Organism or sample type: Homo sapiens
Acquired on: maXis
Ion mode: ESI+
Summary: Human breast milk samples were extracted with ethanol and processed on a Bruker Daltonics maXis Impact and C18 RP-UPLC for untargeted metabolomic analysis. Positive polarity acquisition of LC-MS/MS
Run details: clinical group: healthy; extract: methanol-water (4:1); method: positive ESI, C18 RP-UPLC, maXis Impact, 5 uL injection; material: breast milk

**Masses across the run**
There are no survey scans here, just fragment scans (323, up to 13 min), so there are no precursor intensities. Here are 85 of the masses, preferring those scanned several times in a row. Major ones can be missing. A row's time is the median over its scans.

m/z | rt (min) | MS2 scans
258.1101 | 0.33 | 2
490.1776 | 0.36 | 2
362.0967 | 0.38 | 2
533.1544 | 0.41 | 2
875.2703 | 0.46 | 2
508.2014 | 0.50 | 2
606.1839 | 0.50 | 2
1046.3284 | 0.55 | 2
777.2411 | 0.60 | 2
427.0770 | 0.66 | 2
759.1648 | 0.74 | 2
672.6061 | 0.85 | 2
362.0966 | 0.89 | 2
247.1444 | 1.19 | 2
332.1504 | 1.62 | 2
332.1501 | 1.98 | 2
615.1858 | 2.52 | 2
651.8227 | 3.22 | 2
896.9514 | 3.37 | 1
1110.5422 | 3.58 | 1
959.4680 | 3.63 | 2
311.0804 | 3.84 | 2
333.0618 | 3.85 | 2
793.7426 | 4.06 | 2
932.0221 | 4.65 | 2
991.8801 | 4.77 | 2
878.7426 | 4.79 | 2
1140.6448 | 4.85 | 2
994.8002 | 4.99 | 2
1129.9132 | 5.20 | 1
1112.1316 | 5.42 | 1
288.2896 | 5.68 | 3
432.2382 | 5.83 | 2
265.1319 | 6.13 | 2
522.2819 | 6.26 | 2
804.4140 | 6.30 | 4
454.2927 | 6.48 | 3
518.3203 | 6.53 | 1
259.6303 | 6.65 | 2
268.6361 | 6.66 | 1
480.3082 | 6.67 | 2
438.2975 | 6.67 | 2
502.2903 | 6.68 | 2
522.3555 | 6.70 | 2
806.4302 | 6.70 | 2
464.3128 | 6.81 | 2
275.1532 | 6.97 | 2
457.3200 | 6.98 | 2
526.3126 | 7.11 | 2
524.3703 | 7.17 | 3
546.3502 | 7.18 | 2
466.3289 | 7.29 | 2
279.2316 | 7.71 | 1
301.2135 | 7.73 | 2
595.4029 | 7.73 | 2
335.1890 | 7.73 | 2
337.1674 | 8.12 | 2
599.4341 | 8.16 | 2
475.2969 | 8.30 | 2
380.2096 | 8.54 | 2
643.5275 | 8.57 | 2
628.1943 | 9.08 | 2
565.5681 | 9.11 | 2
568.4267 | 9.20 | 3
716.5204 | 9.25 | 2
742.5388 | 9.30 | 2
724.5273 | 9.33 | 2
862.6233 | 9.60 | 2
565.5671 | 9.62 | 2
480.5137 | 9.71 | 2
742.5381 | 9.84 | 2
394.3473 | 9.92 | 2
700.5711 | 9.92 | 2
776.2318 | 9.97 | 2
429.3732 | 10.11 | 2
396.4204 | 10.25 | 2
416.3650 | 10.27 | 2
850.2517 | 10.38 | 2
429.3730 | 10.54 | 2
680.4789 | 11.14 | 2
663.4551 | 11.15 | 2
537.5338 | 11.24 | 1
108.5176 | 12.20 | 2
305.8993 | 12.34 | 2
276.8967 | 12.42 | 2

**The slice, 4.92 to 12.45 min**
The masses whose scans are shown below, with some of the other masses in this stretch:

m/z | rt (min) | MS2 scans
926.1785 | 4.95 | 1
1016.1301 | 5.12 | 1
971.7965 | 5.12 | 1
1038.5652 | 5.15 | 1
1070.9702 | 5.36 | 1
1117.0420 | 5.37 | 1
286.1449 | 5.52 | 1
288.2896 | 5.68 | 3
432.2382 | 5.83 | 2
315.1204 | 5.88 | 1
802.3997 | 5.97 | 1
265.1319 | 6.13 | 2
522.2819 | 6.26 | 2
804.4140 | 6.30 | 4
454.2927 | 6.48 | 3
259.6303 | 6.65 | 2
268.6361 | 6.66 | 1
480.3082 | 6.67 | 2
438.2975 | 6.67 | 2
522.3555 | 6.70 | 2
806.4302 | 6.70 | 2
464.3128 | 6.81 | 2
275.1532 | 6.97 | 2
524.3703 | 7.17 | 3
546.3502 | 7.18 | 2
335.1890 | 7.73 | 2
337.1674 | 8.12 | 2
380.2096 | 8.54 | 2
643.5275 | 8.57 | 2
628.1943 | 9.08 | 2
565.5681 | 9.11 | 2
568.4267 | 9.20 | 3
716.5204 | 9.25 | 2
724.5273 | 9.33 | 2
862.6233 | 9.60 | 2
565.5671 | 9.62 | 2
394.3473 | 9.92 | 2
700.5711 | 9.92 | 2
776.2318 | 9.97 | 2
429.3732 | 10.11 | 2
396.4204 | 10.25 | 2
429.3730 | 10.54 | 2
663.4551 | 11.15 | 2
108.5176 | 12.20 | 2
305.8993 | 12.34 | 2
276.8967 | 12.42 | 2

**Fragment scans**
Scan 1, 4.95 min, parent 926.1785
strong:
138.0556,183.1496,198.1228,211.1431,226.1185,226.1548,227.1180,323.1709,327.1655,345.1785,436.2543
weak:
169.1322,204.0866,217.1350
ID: Tentative composition C28H47N7O20P3S+.
Peaks: 138.0556 = C7H8NO2+; 183.1496 = C10H19N2O+

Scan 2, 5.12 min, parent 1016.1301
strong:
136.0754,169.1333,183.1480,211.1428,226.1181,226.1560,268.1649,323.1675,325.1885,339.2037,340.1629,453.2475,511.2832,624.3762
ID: No annotation.

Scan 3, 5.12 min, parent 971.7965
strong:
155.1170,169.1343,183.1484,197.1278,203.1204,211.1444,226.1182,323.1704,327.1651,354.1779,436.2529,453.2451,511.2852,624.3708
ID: Low-mass fragments fit 169.1343 C9H17N2O+.

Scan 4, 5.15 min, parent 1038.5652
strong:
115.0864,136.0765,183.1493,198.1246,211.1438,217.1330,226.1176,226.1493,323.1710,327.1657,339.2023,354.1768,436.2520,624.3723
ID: Low-mass fragments fit 115.0864 C5H11N2O+.

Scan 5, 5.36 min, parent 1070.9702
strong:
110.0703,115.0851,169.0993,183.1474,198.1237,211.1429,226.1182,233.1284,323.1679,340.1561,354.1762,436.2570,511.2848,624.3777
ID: Not annotated.

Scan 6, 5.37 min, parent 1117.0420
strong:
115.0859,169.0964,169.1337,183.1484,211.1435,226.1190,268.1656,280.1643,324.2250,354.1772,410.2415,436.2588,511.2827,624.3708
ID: Low-mass fragments fit 169.1337 C9H17N2O+, 115.0859 C5H11N2O+.

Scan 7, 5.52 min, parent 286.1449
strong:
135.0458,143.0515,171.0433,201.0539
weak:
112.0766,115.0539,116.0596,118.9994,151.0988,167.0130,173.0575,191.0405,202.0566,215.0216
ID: Ion formula C17H20NO3+; adduct and structure open. Likely class: Benzodioxoles. A better scan would help confirm this.
Peaks: 112.0766 = C6H10NO+ loss of C11H10O2; 115.0539 = C9H7+ loss of C8H13NO3; 171.0433 = C11H7O2+ loss of C6H13NO; 201.0539 = C12H9O3+ loss of C5H11N

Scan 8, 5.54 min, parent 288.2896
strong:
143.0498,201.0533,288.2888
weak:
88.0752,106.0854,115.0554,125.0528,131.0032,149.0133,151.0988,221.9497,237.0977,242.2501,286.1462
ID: Tentative composition C17H38NO2+.

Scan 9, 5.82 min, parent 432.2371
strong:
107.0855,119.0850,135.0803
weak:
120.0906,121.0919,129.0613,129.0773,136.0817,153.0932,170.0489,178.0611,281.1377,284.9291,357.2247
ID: Ion formula C24H34NO6+; adduct and structure open. A better scan would help confirm this.
Peaks: 107.0855 = C8H11+; 119.0850 = C9H11+; 135.0803 = C9H11O+; 281.1377 = C15H21O5+ loss of C9H13NO

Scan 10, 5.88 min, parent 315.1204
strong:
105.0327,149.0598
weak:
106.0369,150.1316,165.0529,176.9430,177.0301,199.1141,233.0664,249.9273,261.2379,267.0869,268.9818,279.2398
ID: Tentative composition C16H20NaO5+.
Peaks: 105.0327 = C7H5O+; 149.0598 = C9H9O2+ loss of C7H11NaO3; 165.0529 = C7H10NaO3+ loss of C9H10O2

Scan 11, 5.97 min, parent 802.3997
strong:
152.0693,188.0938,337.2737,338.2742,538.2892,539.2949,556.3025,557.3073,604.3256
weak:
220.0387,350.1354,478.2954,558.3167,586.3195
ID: Losses from the precursor: C12H20O10 to 478.2954.

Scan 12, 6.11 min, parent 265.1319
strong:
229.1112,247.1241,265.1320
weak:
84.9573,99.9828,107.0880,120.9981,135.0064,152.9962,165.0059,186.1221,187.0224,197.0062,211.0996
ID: Tentative composition C17H17N2O+. A better scan would help confirm this.
Peaks: 247.1241 = C17H15N2+ loss of H2O; 265.1320 = C17H17N2O+ (precursor)

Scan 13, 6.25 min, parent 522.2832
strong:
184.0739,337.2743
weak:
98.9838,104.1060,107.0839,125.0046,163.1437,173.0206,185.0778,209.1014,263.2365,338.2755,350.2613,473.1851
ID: Tentatively the lipid LPS 18:2 (C24H44NO9P, [M+H]+).
Peaks: 98.9838 = H4O4P+; 173.0206 = C3H10O6P+; 184.0739 = C5H15NO4P+; 263.2365 = C18H31O+; 337.2743 = C21H37O3+ loss of C3H8NO6P

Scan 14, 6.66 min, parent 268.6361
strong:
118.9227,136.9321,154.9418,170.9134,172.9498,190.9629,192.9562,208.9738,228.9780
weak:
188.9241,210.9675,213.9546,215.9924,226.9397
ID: Likely inorganic or metal-containing ion.

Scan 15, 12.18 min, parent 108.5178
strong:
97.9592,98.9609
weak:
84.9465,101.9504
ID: Likely inorganic or metal-containing ion.

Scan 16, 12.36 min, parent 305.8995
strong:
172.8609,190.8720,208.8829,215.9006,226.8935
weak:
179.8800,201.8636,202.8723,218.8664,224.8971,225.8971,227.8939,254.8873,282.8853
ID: Likely inorganic or metal-containing ion.

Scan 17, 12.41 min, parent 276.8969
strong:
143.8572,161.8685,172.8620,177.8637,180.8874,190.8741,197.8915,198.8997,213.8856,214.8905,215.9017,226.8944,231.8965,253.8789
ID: Likely inorganic or metal-containing ion.

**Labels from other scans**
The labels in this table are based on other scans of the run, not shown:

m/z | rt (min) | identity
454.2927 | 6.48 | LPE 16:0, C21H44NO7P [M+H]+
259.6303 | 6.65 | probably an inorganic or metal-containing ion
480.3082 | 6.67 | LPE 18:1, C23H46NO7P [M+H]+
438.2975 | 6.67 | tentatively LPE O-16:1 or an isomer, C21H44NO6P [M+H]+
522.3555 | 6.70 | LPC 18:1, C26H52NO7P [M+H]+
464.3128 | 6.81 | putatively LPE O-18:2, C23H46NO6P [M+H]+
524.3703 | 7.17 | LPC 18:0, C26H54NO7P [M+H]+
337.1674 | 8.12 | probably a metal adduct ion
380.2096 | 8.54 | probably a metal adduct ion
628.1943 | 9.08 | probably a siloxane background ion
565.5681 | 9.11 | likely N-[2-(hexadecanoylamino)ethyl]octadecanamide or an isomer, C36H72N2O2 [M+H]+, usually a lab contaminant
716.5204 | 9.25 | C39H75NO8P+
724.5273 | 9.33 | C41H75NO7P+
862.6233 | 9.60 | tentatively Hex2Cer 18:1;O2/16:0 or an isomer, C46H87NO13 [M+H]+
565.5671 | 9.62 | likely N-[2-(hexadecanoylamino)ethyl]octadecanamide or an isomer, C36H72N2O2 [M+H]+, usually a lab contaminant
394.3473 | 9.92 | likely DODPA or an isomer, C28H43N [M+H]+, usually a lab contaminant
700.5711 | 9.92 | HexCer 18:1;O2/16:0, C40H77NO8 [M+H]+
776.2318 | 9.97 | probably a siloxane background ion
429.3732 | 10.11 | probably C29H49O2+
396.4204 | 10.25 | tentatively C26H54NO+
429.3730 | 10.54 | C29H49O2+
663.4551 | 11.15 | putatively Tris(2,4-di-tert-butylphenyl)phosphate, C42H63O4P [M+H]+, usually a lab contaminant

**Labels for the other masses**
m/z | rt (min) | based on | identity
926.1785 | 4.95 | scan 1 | tentatively C28H47N7O20P3S+
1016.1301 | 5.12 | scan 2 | unknown
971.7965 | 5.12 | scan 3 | unknown
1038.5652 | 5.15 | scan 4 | unknown
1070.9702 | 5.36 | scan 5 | unknown
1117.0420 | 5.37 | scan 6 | unknown
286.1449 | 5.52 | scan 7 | probably C17H20NO3+
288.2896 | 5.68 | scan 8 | tentatively C17H38NO2+
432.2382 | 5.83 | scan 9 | probably C24H34NO6+
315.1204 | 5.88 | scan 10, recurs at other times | tentatively C16H20NaO5+ (perhaps background, or a peak's tail)
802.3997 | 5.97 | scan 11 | unknown
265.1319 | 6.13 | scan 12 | tentatively C17H17N2O+
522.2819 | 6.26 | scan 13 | tentatively LPS 18:2, C24H44NO9P [M+H]+
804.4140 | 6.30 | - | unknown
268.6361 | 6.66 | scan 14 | probably an inorganic or metal-containing ion
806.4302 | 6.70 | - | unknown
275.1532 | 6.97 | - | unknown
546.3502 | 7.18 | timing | probably [M+Na]+ of the molecule that gives 524.3703 (LPC 18:0)
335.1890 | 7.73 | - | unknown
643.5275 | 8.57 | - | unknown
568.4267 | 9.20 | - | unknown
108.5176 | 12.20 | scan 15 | probably an inorganic or metal-containing ion
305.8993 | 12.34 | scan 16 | probably an inorganic or metal-containing ion
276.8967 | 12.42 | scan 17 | probably an inorganic or metal-containing ion

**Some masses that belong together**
- At 7.17 min, 2 masses probably come from one molecule, LPC 18:0 (C26H54NO7P): 524.3703 [M+H]+ and 546.3502 [M+Na]+.